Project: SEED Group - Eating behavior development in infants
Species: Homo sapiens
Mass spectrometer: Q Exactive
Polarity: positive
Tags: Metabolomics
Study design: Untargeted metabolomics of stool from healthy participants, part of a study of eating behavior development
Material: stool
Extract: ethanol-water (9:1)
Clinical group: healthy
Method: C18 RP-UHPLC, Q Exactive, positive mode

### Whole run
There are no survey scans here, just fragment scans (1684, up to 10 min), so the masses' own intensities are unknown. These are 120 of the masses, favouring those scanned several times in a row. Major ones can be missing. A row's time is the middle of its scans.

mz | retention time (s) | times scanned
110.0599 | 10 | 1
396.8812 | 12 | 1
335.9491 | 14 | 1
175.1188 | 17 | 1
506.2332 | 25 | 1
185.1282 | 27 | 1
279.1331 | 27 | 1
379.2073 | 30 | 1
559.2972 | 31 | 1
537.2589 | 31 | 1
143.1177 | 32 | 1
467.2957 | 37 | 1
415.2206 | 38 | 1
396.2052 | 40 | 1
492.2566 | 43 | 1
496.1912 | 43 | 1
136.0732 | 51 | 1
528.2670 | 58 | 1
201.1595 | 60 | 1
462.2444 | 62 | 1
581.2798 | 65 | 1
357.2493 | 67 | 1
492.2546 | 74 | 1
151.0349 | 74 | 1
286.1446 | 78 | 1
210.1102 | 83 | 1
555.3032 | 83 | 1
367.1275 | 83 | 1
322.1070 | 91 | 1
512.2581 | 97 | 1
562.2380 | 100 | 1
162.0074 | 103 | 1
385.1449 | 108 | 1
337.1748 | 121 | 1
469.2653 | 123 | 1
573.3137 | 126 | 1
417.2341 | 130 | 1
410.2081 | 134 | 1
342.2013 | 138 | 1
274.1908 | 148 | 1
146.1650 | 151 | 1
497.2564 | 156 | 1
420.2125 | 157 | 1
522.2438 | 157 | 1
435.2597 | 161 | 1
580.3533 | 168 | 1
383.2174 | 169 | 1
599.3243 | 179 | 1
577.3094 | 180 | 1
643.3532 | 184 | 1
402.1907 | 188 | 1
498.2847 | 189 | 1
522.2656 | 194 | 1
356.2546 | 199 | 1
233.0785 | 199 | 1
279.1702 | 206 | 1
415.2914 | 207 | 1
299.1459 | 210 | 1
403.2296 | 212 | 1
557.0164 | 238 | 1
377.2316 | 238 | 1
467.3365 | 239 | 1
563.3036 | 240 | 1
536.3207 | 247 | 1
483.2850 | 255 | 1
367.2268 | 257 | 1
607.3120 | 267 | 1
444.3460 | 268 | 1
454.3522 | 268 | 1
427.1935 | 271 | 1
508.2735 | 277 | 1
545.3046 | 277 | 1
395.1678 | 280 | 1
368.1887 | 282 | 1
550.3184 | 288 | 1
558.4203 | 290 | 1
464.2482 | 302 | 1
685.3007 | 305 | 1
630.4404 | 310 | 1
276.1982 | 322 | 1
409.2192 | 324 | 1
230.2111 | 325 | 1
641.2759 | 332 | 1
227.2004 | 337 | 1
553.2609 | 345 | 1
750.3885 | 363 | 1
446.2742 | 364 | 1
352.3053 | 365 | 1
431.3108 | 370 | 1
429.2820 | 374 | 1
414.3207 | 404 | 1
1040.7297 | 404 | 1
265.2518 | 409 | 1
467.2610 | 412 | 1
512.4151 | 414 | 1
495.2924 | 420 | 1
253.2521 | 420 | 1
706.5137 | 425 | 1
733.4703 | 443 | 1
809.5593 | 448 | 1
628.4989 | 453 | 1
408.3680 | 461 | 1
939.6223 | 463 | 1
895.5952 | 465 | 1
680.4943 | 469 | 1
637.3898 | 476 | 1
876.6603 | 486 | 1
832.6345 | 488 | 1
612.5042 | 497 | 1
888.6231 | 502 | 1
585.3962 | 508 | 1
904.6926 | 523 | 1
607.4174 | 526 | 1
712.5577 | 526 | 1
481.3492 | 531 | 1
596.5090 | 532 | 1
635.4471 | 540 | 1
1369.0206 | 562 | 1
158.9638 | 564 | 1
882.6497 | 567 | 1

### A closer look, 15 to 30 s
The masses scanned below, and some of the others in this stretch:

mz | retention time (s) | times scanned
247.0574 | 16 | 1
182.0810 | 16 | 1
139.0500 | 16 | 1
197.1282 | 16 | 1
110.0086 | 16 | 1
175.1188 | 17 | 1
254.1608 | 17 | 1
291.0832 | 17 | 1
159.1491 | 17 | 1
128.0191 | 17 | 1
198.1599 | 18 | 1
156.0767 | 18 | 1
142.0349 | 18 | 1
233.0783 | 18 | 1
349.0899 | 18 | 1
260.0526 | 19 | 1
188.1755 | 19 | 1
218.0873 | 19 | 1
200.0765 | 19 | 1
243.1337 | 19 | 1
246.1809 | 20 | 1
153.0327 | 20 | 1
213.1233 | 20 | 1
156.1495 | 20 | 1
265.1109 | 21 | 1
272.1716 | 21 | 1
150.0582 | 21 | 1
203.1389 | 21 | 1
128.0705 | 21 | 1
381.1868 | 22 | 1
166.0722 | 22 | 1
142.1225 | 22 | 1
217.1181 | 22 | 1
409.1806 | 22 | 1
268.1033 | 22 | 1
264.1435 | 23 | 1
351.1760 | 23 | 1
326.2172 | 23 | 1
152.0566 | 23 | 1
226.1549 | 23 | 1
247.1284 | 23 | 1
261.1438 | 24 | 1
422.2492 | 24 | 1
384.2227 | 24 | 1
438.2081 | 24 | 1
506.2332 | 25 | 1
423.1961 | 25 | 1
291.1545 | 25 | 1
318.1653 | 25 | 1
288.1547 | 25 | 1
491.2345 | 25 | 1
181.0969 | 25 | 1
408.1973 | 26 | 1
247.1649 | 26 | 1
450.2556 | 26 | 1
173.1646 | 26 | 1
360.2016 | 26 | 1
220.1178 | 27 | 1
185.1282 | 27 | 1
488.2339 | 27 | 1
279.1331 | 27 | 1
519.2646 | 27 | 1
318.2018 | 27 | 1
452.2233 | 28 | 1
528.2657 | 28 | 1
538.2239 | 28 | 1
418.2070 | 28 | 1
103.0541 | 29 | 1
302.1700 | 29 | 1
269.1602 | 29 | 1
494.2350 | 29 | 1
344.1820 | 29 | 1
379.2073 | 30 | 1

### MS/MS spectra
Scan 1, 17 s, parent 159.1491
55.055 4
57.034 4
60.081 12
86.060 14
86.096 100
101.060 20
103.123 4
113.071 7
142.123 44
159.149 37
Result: Neutral formula C8H18N2O ([M+H]+); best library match C3:0 Cadaverine, SMILES C(C)C(=O)NCCCCCN.

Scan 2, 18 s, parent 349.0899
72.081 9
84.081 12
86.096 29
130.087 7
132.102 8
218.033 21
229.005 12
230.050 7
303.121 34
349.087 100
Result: Small ions: 132.102 C6H14NO2+, 130.087 C6H12NO2+, 86.096 C5H12N+, 84.081 C5H10N+, 72.081 C4H10N+.

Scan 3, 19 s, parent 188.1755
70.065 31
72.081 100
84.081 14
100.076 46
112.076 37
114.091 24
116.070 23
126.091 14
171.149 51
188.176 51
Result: C9H22N3O+; most likely C9H21N3O as [M+H]+. No structure assigned. (p = 1.00).
Chance of each structure for C9H21N3O [M+H]+: N1-Acetylspermidine, CC(=O)NCCCNCCCCN 0.09; N8-Acetylspermidine, CC(=O)NCCCCNCCCN 0.06; none of these 0.85

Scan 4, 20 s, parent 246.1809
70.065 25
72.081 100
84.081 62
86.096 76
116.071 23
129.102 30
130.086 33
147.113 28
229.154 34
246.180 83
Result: C11H24N3O3+; most likely C11H23N3O3 as [M+H]+. No structure assigned. (p = 0.97). Likely class: Carboxylic acids and derivatives.
Chance of each structure for C11H23N3O3 [M+H]+: N8-succinylspermidine, NCCCNCCCCNC(=O)CCC(=O)O 0.45; none of these 0.55

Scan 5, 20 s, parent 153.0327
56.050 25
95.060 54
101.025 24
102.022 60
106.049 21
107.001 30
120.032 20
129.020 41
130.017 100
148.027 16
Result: Small ions: 56.050 C3H6N+.

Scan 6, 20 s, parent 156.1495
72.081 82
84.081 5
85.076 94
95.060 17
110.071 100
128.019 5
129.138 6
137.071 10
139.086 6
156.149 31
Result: Ion formula probably C8H18N3+. (p = 0.70)

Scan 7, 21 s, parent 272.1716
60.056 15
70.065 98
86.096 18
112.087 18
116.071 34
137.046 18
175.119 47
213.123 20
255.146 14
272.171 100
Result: Level 3: C11H21N5O3 | [M+H]+ | Prolylarginine or isomer | N=C(N)NCCCC(NC(=O)C1CCCN1)C(=O)O. Class: Organic acids and derivatives > Carboxylic acids and derivatives.

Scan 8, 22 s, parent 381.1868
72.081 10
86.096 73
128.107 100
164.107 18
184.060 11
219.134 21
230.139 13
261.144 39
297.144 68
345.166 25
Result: Ion formula probably C15H29N2O9+. (p = 0.63).
Chance of each structure for C15H28N2O9 [M+H]+: CCC(C)C(NCC1(O)OCC(O)C(O)C1O)C(=O)NC(CO)C(=O)O 0.09; CC(C)CC(NC1OC(CO)C(O)C(O)C1O)C(=O)NC(CO)C(=O)O (in silico) 0.04; none of these 0.87

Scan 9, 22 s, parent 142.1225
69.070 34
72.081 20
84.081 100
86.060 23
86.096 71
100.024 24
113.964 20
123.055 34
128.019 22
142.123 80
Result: Elutes with scan 1, and the two masses fit one molecule, C8H18N2O, as [M+H]+ there and [M+H-NH3]+ here. That would make the ion C8H16NO+.

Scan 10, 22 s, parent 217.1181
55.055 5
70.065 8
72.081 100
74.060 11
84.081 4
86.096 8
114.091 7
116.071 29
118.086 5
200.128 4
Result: C9H17N2O4+; most likely C9H16N2O4 as [M+H]+. No structure assigned. (p = 0.98) Likely class: Carboxylic acids and derivatives.

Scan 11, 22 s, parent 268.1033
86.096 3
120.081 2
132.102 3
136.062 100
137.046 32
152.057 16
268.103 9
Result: Best structure, with high confidence: Adenosine, Nc1ncnc2c1ncn2C1OC(CO)C(O)C1O (C10H13N5O4, [M+H]+). (p = 0.91). Likely class: Purine nucleosides.
Chance of each structure for C10H13N5O4 [M+H]+: Adenosine, Nc1ncnc2c1ncn2C1OC(CO)C(O)C1O 0.91; none of these 0.09

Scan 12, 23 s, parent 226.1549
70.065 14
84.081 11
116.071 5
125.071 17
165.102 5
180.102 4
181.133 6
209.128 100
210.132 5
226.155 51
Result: C11H20N3O2+; most likely C11H19N3O2 as [M+H]+. No structure assigned. (p = 0.78) Likely class: Carboxylic acids and derivatives.

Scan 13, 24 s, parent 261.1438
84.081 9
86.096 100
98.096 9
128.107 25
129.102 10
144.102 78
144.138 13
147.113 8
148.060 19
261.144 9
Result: Composition C11H21N2O5+; not identified further. (p = 1.00) Likely class: Carboxylic acids and derivatives.

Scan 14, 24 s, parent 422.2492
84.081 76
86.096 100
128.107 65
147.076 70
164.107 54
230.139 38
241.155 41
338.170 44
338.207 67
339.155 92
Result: Ion formula probably C18H36N3O8+. A better scan would help confirm this. (p = 0.70)

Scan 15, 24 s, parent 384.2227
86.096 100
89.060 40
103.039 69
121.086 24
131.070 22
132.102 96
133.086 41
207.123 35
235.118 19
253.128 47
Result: Ranked ion formulas (unconfirmed): C16H34NO9+ 0.59. Small ions: 132.102 C6H14NO2+, 121.086 C5H13O3+, 103.039 C4H7O3+, 89.060 C4H9O2+, 86.096 C5H12N+.

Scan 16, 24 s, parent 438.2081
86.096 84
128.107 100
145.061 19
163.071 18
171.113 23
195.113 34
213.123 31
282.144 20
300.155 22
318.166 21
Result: C17H32N3O10+; most likely C17H31N3O10 as [M+H]+. No structure assigned. A better scan would help confirm this. (p = 0.82)

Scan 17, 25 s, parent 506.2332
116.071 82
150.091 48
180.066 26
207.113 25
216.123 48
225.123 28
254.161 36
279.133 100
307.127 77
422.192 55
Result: Ion formula probably C21H36N3O11+. A better scan would help confirm this. (p = 0.54)

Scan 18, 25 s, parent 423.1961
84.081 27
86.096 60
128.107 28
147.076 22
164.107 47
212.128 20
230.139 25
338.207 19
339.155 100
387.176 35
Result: C17H31N2O10+; most likely C17H30N2O10 as [M+H]+. No structure assigned. (p = 0.92). Likely class: Carboxylic acids and derivatives.
Chance of each structure for C17H30N2O10 [M+H]+: N-Fructosyl isoleucylglutamate, CCC(C)C(NCC1(O)OCC(O)C(O)C1O)C(=O)NC(CCC(=O)O)C(=O)O 0.14; CC(C)CC(NCC(=O)C(O)C(O)C(O)CO)C(=O)NC(CCC(=O)O)C(=O)O (in silico) 0.10; none of these 0.76

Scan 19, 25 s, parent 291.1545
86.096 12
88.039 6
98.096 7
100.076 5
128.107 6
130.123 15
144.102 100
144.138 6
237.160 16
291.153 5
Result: C12H23N2O6+; most likely C12H22N2O6 as [M+H]+. No structure assigned. (p = 0.93) Likely class: Carboxylic acids and derivatives.

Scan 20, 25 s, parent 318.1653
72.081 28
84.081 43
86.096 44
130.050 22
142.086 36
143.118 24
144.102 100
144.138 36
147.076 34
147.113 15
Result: C13H24N3O6+; most likely C13H23N3O6 as [M+H]+. No structure assigned. (p = 0.80) Likely class: Carboxylic acids and derivatives.

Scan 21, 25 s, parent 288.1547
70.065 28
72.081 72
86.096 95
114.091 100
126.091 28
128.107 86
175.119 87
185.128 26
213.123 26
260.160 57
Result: Composition C12H22N3O5+; not identified further. (p = 0.91)

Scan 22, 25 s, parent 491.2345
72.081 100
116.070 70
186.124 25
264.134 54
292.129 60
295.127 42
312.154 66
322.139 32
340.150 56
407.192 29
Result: Ion formula probably C20H35N4O10+. (p = 0.59).
Chance of each structure for C20H34N4O10 [M+H]+: CC(C)C(NC(=O)C(CC(N)=O)NCC(=O)C(O)C(O)C(O)CO)C(=O)N1CCCC1C(=O)O (in silico) 0.15; none of these 0.85

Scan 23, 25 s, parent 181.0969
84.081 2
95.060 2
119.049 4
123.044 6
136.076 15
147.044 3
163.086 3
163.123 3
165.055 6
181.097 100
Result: Composition C9H13N2O2+; not identified further. (p = 1.00)

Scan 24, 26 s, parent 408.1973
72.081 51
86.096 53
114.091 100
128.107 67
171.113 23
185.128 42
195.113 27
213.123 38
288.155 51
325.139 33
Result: C16H30N3O9+; most likely C16H29N3O9 as [M+H]+. No structure assigned. (p = 0.89)

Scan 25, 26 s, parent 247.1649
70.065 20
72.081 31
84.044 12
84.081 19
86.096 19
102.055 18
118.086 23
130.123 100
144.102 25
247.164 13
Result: Composition C11H23N2O4+; not identified further. (p = 0.99) Likely class: Carboxylic acids and derivatives.

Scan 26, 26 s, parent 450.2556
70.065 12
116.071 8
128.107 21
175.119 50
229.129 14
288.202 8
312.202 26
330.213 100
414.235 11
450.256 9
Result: C18H36N5O8+; most likely C18H35N5O8 as [M+H]+. No structure assigned. (p = 0.74)

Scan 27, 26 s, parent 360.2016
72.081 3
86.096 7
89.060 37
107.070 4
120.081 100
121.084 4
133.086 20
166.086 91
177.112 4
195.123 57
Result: Ranked ion formulas (unconfirmed): C17H30NO7+ 0.62. Small ions: 120.081 C8H10N+, 89.060 C4H9O2+, 86.096 C5H12N+.

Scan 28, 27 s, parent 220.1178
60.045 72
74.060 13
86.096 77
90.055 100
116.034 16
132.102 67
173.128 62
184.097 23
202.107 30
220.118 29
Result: [M+H]+ of C9H17NO5, probably pantothenic acid, CC(C)(CO)C(O)C(=O)NCCC(=O)O. (p = 0.83).
Chance of each structure for C9H17NO5 [M+H]+: pantothenic acid, CC(C)(CO)C(O)C(=O)NCCC(=O)O 0.83; none of these 0.17

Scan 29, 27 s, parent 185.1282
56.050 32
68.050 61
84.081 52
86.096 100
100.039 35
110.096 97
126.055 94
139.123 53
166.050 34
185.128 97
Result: Composition C9H17N2O2+; not identified further. (p = 0.99)

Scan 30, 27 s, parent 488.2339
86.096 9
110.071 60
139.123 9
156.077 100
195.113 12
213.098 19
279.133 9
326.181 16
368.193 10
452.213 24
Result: C20H34N5O9+; most likely C20H33N5O9 as [M+H]+. No structure assigned. (p = 0.79).
Chance of each structure for C20H33N5O9 [M+H]+: CC(C)CC(NCC(=O)C(O)C(O)C(O)CO)C(=O)NCC(=O)NC(Cc1cnc[nH]1)C(=O)O (in silico) 0.11; CCC(C)C(NC(=O)CNCC(=O)C(O)C(O)C(O)CO)C(=O)NC(Cc1cnc[nH]1)C(=O)O (in silico) 0.05; CC(C)CC(NC(=O)CNCC(=O)C(O)C(O)C(O)CO)C(=O)NC(Cc1cnc[nH]1)C(=O)O (in silico) 0.03; none of these 0.81

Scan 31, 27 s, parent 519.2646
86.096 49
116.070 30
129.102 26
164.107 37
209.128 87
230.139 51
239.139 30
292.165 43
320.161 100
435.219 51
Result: Ion formula probably C22H39N4O10+. This ion alone may not settle the call. (p = 0.85)

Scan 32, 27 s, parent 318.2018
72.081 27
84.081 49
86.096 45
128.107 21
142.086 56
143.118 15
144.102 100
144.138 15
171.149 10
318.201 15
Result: C14H28N3O5+; most likely C14H27N3O5 as [M+H]+. No structure assigned. (p = 0.98)

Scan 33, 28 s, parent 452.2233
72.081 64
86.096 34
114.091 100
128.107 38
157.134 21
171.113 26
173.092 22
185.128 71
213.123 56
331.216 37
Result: C18H34N3O10+; most likely C18H33N3O10 as [M+H]+. No structure assigned. A better scan would help confirm this. (p = 0.71)

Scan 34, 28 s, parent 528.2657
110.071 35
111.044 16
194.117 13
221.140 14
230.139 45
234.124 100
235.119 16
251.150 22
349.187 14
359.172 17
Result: C23H38N5O9+; most likely C23H37N5O9 as [M+H]+. No structure assigned. (p = 0.81).
Chance of each structure for C23H37N5O9 [M+H]+: CC(C)CC(NCC(=O)C(O)C(O)C(O)CO)C(=O)NC(Cc1cnc[nH]1)C(=O)N1CCCC1C(=O)O (in silico) 0.17; CCC(C)C(NCC(=O)C(O)C(O)C(O)CO)C(=O)NC(Cc1cnc[nH]1)C(=O)N1CCCC1C(=O)O (in silico) 0.03; none of these 0.80

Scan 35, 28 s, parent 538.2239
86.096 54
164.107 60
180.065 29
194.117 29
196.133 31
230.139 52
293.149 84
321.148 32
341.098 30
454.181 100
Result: Small ions: 164.107 C10H14NO+, 86.096 C5H12N+.

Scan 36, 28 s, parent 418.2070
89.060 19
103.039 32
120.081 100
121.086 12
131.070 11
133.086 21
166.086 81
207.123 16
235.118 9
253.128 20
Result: Ranked ion formulas (unconfirmed): C19H32NO9+ 0.85. Small ions: 131.070 C6H11O3+, 120.081 C8H10N+, 103.039 C4H7O3+, 89.060 C4H9O2+.

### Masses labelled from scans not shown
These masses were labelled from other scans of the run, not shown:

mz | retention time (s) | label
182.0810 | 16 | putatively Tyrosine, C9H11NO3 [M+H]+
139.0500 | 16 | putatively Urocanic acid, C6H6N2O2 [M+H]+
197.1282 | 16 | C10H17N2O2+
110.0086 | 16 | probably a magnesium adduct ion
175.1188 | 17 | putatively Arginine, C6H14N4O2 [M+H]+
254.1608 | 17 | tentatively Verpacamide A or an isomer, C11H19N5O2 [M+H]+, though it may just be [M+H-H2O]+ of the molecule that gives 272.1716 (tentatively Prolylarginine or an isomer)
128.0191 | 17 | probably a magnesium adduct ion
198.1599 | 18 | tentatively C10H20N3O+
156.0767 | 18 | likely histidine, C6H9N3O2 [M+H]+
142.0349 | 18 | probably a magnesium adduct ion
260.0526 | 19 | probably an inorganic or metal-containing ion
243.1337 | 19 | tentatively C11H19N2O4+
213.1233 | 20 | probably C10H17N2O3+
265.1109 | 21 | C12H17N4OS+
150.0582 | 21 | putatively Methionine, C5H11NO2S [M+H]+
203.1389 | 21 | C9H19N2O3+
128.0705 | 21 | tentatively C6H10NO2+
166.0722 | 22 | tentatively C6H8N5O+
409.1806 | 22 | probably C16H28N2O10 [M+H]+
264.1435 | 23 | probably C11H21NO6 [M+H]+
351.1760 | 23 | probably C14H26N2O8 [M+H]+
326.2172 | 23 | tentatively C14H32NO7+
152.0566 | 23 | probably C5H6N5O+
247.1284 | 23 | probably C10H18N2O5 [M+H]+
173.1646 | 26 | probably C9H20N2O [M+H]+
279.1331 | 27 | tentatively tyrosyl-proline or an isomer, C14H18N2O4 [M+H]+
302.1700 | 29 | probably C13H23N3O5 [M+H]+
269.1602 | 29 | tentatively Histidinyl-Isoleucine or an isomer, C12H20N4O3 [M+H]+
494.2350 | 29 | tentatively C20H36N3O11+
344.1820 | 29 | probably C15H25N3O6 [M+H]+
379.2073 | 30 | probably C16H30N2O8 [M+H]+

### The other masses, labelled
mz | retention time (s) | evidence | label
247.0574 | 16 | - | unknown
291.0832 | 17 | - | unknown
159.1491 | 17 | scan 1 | putatively C3:0 Cadaverine, C8H18N2O [M+H]+
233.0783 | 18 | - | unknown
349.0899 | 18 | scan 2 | unknown
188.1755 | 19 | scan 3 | probably C9H21N3O [M+H]+
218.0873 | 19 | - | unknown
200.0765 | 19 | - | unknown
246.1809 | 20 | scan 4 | probably C11H23N3O3 [M+H]+
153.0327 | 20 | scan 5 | unknown
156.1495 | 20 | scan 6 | tentatively C8H18N3+
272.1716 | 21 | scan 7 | tentatively Prolylarginine or an isomer, C11H21N5O3 [M+H]+
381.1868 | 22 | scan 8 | tentatively C15H29N2O9+
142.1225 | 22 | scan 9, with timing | probably [M+H-NH3]+ of the molecule that gives 159.1491 (putatively C3:0 Cadaverine)
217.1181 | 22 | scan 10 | probably C9H16N2O4 [M+H]+
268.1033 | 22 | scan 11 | Adenosine, C10H13N5O4 [M+H]+
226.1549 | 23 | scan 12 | probably C11H19N3O2 [M+H]+
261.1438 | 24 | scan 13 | C11H21N2O5+
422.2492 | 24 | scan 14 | tentatively C18H36N3O8+
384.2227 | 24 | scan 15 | unknown
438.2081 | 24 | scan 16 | probably C17H31N3O10 [M+H]+
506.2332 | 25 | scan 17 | tentatively C21H36N3O11+
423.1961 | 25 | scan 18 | probably C17H30N2O10 [M+H]+
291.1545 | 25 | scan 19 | probably C12H22N2O6 [M+H]+
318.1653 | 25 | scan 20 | probably C13H23N3O6 [M+H]+
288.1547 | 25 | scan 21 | C12H22N3O5+
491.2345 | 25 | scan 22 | tentatively C20H35N4O10+
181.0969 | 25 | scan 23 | C9H13N2O2+
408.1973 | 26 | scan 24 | probably C16H29N3O9 [M+H]+
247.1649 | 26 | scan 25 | C11H23N2O4+
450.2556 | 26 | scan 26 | probably C18H35N5O8 [M+H]+
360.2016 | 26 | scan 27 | unknown
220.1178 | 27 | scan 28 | likely pantothenic acid, C9H17NO5 [M+H]+
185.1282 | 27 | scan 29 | C9H17N2O2+
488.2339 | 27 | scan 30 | probably C20H33N5O9 [M+H]+
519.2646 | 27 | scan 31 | tentatively C22H39N4O10+
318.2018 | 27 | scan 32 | probably C14H27N3O5 [M+H]+
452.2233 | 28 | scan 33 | probably C18H33N3O10 [M+H]+
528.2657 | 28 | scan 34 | probably C23H37N5O9 [M+H]+
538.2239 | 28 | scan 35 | unknown
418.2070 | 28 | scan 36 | unknown
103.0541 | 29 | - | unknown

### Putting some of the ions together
- At 17 s, 2 masses probably come from one molecule, putatively C3:0 Cadaverine (C8H18N2O): 159.1491 [M+H]+ and 142.1225 [M+H-NH3]+.